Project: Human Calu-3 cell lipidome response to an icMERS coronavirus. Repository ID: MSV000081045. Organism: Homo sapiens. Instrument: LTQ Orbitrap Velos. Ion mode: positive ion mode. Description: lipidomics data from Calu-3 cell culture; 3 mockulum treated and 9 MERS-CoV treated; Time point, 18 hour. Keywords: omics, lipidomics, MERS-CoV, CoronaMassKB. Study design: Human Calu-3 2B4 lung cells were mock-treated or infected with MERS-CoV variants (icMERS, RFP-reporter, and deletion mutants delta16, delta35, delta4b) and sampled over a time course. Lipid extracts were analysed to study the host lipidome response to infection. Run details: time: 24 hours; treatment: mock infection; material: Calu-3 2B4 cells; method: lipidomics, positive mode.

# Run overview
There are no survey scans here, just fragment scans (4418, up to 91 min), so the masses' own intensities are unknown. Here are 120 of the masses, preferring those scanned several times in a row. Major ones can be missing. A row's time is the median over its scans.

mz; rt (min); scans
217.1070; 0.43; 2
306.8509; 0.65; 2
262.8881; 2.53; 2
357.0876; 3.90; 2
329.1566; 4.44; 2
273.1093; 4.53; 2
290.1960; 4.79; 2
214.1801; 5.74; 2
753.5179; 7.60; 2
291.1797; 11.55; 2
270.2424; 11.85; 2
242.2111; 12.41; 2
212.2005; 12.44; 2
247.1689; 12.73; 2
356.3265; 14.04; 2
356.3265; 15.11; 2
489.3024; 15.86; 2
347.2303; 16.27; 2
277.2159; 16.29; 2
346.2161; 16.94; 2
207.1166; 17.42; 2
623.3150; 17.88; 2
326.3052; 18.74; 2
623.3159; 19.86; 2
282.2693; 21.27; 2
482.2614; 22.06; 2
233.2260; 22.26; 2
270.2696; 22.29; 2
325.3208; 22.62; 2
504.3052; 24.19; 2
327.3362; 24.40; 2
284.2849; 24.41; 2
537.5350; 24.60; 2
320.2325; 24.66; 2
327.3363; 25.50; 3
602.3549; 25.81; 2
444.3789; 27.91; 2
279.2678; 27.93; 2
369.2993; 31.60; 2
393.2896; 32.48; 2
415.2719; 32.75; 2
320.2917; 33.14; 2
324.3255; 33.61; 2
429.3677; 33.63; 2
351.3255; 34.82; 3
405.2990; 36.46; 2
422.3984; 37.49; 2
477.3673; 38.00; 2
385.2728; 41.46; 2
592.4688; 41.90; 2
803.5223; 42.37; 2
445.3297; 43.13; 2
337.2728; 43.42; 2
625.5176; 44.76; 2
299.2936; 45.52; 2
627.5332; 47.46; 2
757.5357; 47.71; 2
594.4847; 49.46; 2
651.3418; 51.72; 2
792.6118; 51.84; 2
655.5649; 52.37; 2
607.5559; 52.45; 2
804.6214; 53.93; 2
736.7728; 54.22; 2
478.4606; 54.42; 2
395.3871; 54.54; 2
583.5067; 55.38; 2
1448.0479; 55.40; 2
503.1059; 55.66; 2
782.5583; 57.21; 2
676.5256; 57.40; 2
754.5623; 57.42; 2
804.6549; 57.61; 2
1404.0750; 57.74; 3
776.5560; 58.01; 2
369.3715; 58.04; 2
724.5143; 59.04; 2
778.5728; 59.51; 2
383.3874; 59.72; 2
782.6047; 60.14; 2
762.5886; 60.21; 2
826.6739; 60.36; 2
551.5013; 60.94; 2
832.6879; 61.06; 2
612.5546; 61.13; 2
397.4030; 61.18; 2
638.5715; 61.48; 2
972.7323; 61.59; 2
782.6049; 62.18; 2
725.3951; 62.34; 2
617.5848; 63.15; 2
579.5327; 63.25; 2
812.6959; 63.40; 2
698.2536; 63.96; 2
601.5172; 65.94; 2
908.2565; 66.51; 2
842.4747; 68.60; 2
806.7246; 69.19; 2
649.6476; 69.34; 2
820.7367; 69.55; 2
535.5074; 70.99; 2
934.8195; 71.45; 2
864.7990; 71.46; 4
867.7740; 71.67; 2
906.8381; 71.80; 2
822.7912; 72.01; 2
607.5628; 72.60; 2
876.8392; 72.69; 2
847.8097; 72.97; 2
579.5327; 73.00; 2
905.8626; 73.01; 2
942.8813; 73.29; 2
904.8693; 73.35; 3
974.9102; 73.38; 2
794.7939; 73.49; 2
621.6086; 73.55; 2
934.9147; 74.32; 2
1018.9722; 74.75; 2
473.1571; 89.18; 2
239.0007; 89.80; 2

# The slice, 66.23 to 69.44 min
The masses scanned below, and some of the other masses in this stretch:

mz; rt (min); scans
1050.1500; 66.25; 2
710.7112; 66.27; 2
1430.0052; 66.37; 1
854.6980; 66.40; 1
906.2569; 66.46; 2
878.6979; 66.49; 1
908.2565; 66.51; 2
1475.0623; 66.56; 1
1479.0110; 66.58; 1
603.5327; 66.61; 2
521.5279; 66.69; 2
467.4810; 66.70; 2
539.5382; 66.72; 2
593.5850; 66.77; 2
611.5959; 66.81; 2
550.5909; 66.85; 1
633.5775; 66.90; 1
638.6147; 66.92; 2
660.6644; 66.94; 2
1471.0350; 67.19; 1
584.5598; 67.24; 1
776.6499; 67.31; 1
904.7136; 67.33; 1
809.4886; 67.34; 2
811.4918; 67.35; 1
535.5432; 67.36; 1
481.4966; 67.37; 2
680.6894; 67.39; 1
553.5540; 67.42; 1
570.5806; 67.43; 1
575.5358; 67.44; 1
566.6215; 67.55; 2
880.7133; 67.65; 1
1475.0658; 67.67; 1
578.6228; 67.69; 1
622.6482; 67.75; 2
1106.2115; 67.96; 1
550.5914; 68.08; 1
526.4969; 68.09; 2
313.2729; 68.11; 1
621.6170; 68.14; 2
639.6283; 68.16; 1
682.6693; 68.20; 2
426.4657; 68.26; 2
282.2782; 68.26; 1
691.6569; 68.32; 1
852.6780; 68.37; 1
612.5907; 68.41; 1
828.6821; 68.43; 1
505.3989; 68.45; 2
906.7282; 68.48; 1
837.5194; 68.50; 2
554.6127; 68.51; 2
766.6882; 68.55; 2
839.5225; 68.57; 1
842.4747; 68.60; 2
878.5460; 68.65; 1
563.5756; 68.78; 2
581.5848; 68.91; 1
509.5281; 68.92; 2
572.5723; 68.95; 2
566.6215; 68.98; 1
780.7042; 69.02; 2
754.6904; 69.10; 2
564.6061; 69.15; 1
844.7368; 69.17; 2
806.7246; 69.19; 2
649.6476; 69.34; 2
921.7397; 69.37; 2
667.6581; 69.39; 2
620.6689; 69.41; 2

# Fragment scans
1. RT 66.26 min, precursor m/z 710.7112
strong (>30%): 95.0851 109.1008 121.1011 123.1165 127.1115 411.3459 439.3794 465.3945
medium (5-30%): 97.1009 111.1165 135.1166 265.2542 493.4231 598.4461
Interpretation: Small ions: 135.1166 C10H15+, 127.1115 C8H15O+, 123.1165 C9H15+, 121.1011 C9H13+, 111.1165 C8H15+, 109.1008 C8H13+, 97.1009 C7H13+, 95.0851 C7H11+. No confident formula. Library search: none.

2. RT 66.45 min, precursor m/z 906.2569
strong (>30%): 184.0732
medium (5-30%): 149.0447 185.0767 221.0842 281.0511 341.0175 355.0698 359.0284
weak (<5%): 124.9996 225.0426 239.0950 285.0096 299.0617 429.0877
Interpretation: Likely siloxane background ion. Estimated probability 0.95.

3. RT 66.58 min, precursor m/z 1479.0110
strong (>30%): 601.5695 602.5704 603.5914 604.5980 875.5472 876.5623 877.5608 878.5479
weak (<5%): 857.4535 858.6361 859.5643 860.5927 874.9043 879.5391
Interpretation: Best ion formula, uncertain: C81H148NaO17P2+. The selected precursor is its M+1 isotope peak.

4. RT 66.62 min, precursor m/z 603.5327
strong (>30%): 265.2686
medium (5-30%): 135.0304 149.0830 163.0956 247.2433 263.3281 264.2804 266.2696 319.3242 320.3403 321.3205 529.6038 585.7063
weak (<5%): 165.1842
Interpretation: Composition C39H71O4+; not identified further. This scan alone may not settle the call. Much of the strong signal is not assigned to this ion.

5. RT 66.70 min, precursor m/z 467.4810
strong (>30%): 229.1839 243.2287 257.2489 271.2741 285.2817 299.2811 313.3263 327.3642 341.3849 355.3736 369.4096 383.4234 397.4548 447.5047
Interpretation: Best ion formula, uncertain: C31H63O2+. This scan alone may not settle the call. Much of the strong signal is not assigned to this ion.

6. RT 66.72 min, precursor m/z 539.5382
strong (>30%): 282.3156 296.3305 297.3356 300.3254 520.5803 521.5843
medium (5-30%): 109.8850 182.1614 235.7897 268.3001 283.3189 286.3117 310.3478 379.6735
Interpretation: Composition C35H71O3+; not identified further. This scan alone may not settle the call.

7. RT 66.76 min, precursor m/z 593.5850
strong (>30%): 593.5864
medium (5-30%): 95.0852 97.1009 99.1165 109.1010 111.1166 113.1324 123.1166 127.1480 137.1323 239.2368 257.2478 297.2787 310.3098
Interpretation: Best ion formula, uncertain: C39H77O3+. This scan alone may not settle the call. Estimated probability 0.67.
Annotated peaks: 95.0852: C7H11+; 97.1009: C7H13+; 99.1165: C7H15+; 109.1010: C8H13+; 111.1166: C8H15+; 113.1324: C8H17+; 123.1166: C9H15+; 127.1480: C9H19+; 137.1323: C10H17+; 239.2368: C16H31O+; 257.2478: C16H33O2+; 297.2787: C19H37O2+; 593.5864: C39H77O3+ precursor

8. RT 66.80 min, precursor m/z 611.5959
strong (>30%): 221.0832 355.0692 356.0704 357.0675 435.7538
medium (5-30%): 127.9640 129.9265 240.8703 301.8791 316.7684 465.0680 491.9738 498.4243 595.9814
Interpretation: Composition C39H79O4+; not identified further. This scan alone may not settle the call.

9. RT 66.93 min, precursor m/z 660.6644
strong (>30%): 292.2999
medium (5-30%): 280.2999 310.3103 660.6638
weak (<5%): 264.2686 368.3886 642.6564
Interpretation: Composition C44H86NO2+; not identified further. Estimated probability 1.00. Class: Sphingolipids.
Annotated peaks: 264.2686: C18H34N+; 280.2999: C19H38N+; 292.2999: C20H38N+; 310.3103: C20H40NO+; 660.6638: C44H86NO2+ precursor

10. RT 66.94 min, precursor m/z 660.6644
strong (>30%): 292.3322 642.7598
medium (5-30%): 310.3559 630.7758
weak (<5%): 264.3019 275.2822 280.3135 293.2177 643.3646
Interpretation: Composition C44H86NO2+; not identified further. This scan alone may not settle the call. Much of the strong signal is not assigned to this ion.

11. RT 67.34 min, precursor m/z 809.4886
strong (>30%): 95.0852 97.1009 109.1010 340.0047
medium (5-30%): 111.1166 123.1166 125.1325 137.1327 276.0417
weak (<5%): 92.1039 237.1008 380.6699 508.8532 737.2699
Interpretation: Small ions: 137.1327 C10H17+, 125.1325 C9H17+, 123.1166 C9H15+, 111.1166 C8H15+, 109.1010 C8H13+, 97.1009 C7H13+, 95.0852 C7H11+. No confident formula. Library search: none.

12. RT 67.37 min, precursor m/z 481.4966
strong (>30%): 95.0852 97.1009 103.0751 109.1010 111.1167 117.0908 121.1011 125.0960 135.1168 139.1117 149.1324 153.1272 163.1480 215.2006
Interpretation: Best ion formula, uncertain: C32H65O2+. Estimated probability 0.81. Class: Fatty Acyls.
Annotated peaks: 95.0852: C7H11+; 97.1009: C7H13+; 103.0751: C5H11O2+; 109.1010: C8H13+; 111.1167: C8H15+; 117.0908: C6H13O2+; 121.1011: C9H13+; 125.0960: C8H13O+; 135.1168: C10H15+; 139.1117: C9H15O+; 149.1324: C11H17+; 153.1272: C10H17O+; 163.1480: C12H19+; 215.2006: C13H27O2+

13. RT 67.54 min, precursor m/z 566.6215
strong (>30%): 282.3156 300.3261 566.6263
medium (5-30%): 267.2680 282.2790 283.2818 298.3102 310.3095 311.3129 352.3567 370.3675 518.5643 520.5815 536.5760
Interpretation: Best ion formula, uncertain: C38H80NO+. This scan alone may not settle the call. Estimated probability 0.72.
Annotated peaks: 267.2680: C18H35O+; 282.3156: C19H40N+; 298.3102: C19H40NO+; 300.3261: C19H42NO+; 518.5643: C36H72N+; 520.5815: C36H74N+; 536.5760: C36H74NO+; 566.6263: C38H80NO+ precursor

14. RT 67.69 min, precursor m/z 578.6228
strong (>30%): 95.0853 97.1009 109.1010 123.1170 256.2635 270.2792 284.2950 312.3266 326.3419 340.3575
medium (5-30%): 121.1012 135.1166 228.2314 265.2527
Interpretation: Likely formula C39H79NO ([M+H]+, ion C39H80NO+). Estimated probability 0.97. Class: Fatty Acyls.
Annotated peaks: 95.0853: C7H11+; 97.1009: C7H13+; 109.1010: C8H13+; 121.1012: C9H13+; 123.1170: C9H15+; 135.1166: C10H15+; 228.2314: C14H30NO+; 256.2635: C16H34NO+; 265.2527: C18H33O+; 270.2792: C17H36NO+; 284.2950: C18H38NO+; 312.3266: C20H42NO+; 326.3419: C21H44NO+; 340.3575: C22H46NO+
Candidates for C39H79NO [M+H]+, with the chance of each: N-octadecylhenicosanamide, CCCCCCCCCCCCCCCCCCCCC(=O)NCCCCCCCCCCCCCCCCCC 15%; nonatriacontanamide, CCCCCCCCCCCCCCCCCCCCCCCCCCCCCCCCCCCCCCC(N)=O 9%; other 76%

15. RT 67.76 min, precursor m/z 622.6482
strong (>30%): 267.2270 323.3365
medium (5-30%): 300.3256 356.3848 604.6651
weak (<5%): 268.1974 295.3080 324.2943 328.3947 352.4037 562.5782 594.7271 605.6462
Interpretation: Best ion formula, uncertain: C41H84NO2+. This scan alone may not settle the call. Much of the strong signal is not assigned to this ion.

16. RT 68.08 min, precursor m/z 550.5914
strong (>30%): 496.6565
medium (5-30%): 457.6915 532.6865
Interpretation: Best ion formula, uncertain: C37H76NO+. This scan alone may not settle the call.

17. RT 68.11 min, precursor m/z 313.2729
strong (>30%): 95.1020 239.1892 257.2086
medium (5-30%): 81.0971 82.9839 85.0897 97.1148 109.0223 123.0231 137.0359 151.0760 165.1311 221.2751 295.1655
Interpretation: Best ion formula, uncertain: C19H37O3+. Much of the strong signal is not assigned to this ion.

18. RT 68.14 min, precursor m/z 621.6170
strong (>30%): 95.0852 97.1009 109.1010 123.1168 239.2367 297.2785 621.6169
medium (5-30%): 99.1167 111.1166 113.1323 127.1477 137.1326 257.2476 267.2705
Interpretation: Candidate ion formulas, none certain: C41H81O3+, score 0.78. The first would be C41H80O3 as [M+H]+. Assuming C41H81O3+: peaks explained: 297.2785 C19H37O2+, 257.2476 C16H33O2+, 239.2367 C16H31O+, 137.1326 C10H17+, 127.1477 C9H19+, 123.1168 C9H15+, 113.1323 C8H17+, 111.1166 C8H15+, 109.1010 C8H13+, 99.1167 C7H15+, 97.1009 C7H13+, 95.0852 C7H11+. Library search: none.

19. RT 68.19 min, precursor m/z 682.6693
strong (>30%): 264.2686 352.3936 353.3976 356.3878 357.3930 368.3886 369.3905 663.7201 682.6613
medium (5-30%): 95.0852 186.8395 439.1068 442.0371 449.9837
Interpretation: Best ion formula, uncertain: C43H88NO4+.

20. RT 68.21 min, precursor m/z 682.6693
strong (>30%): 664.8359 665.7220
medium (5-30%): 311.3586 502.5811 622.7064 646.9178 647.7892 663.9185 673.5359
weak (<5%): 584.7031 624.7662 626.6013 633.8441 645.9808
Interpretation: Best ion formula, uncertain: C43H88NO4+.

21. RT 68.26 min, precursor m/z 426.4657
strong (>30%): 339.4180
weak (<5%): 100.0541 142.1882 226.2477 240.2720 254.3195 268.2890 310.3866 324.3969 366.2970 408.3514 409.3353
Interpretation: Composition C28H60NO+; not identified further. This scan alone may not settle the call. Much of the strong signal is not assigned to this ion.

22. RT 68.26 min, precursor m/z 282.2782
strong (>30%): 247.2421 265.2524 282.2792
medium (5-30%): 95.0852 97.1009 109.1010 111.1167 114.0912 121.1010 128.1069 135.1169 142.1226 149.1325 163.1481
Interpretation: A weak lead: FA 18:1 amide, C18H35NO, [M+H]+. Estimated probability 0.61.
Annotated peaks: 95.0852: C7H11+; 97.1009: C7H13+; 109.1010: C8H13+; 111.1167: C8H15+; 114.0912: C6H12NO+; 121.1010: C9H13+; 128.1069: C7H14NO+; 135.1169: C10H15+; 142.1226: C8H16NO+; 149.1325: C11H17+; 247.2421: C18H31+; 265.2524: C18H33O+; 282.2792: C18H36NO+ precursor

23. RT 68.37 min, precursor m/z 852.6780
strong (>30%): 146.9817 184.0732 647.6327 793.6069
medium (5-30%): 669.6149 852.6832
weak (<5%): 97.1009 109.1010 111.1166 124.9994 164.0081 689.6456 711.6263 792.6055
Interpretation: Likely formula C48H96NO7P ([M+Na]+, ion C48H96NNaO7P+). Estimated probability 0.76. Class: Glycerophospholipids.
Annotated peaks: 97.1009: C7H13+; 146.9817: C2H5NaO4P+; 793.6069: C45H87NaO7P+; 852.6832: C48H96NNaO7P+ precursor

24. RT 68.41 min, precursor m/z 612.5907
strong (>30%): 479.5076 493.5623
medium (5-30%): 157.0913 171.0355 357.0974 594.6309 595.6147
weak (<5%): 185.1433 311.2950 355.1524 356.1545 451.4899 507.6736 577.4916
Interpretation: Composition C38H78NO4+; not identified further. Estimated probability 0.92.

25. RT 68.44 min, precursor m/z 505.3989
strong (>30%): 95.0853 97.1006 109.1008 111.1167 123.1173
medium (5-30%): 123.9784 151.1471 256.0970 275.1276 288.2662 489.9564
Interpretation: Best ion formula, uncertain: C30H53N2O4+. This scan alone may not settle the call. Estimated probability 0.72.
Annotated peaks: 95.0853: C7H11+; 97.1006: C7H13+; 109.1008: C8H13+; 111.1167: C8H15+; 123.1173: C9H15+; 151.1471: C11H19+; 275.1276: C16H19O4+

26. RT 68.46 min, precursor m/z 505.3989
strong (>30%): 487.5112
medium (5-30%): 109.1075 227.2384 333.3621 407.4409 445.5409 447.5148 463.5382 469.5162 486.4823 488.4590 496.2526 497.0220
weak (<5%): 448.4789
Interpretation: Best ion formula, uncertain: C30H53N2O4+. This scan alone may not settle the call. Much of the strong signal is not assigned to this ion.

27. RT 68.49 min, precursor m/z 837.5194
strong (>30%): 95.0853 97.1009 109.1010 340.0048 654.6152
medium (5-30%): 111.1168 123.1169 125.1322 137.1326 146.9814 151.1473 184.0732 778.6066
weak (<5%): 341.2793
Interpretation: Small ions: 137.1326 C10H17+, 125.1322 C9H17+, 123.1169 C9H15+, 111.1168 C8H15+, 109.1010 C8H13+, 97.1009 C7H13+, 95.0853 C7H11+. No confident formula. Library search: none.

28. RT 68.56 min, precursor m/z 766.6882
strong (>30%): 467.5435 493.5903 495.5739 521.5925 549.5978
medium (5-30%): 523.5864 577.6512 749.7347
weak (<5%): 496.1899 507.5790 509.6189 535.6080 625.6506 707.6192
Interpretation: Composition C47H92NO6+; not identified further. This scan alone may not settle the call.

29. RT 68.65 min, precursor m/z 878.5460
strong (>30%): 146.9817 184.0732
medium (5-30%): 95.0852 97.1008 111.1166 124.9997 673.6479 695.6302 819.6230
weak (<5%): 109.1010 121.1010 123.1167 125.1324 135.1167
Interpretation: Small ions: 111.1166 C8H15+, 97.1008 C7H13+, 95.0852 C7H11+. No confident formula. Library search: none.

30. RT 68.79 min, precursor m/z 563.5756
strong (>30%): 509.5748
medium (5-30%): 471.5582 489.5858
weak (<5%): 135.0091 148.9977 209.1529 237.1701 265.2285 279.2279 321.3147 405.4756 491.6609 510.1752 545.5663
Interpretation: Best ion formula, uncertain: C38H75O2+. This scan alone may not settle the call. Much of the strong signal is not assigned to this ion.

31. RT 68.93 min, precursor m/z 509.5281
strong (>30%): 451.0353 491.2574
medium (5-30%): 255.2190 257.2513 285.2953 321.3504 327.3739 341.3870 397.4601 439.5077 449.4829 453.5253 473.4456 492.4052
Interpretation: Best ion formula, uncertain: C34H69O2+. Much of the strong signal is not assigned to this ion.

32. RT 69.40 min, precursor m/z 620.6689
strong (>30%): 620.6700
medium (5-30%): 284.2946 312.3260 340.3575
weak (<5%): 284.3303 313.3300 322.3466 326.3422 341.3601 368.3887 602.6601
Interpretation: Best ion formula, uncertain: C42H86NO+. Estimated probability 0.67.
Annotated peaks: 284.2946: C18H38NO+; 284.3303: C19H42N+; 312.3260: C20H42NO+; 340.3575: C22H46NO+; 620.6700: C42H86NO+ precursor

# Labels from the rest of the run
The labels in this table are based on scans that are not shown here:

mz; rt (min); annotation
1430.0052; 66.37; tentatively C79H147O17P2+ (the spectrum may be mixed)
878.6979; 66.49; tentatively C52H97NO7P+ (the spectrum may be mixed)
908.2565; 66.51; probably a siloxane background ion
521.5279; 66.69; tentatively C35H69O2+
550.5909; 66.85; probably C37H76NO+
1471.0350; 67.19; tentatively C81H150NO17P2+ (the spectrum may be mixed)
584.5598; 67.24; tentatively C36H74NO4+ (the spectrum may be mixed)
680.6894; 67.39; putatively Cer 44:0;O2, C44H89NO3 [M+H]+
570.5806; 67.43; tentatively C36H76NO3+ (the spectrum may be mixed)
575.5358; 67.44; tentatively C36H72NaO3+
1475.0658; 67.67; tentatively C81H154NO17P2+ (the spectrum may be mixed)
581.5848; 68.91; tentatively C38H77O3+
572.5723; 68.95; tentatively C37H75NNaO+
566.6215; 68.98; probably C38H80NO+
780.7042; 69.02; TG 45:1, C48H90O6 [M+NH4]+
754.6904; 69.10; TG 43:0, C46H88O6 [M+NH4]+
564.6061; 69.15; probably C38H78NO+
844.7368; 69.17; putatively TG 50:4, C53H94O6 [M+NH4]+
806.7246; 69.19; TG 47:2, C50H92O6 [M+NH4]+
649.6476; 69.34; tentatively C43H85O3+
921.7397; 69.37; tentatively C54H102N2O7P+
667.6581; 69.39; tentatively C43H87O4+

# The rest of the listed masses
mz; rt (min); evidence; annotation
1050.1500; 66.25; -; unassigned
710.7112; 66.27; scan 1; unassigned
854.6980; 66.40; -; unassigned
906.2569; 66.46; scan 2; probably a siloxane background ion
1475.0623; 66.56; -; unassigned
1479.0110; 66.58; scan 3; perhaps an isotope peak of C81H148NaO17P2+
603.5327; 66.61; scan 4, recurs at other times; probably C39H71O4+ (the spectrum may be mixed) (perhaps background, or a peak's tail)
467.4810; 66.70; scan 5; tentatively C31H63O2+ (the spectrum may be mixed)
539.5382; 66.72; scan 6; probably C35H71O3+
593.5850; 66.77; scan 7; tentatively C39H77O3+
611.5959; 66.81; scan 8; probably C39H79O4+
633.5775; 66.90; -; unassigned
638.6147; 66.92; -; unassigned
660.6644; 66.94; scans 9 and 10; C44H86NO2+
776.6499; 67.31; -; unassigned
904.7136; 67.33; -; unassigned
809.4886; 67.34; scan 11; unassigned
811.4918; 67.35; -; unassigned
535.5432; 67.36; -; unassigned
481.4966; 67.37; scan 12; tentatively C32H65O2+
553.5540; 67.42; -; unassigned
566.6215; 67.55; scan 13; tentatively C38H80NO+
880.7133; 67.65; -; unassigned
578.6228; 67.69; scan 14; probably C39H79NO [M+H]+
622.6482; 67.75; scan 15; tentatively C41H84NO2+ (the spectrum may be mixed)
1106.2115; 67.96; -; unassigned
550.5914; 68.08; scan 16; tentatively C37H76NO+
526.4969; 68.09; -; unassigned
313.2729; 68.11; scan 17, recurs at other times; tentatively C19H37O3+ (the spectrum may be mixed) (perhaps background, or a peak's tail)
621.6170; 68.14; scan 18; unassigned
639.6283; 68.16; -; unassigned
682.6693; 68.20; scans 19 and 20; tentatively C43H88NO4+
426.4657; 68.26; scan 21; probably C28H60NO+ (the spectrum may be mixed)
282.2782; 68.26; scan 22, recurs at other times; tentatively FA 18:1 amide, C18H35NO [M+H]+, usually a lab contaminant (perhaps background, or a peak's tail)
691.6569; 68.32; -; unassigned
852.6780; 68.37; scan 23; probably C48H96NO7P [M+Na]+
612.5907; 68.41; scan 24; C38H78NO4+
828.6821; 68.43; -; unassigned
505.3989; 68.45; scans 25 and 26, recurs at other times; tentatively C30H53N2O4+ (perhaps background, or a peak's tail)
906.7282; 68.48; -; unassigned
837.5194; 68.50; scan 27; unassigned
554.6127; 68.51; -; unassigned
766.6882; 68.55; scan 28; probably C47H92NO6+
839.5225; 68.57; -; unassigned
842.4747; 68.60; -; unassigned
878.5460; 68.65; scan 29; unassigned
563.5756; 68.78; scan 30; tentatively C38H75O2+ (the spectrum may be mixed)
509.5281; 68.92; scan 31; tentatively C34H69O2+ (the spectrum may be mixed)
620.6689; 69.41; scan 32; tentatively C42H86NO+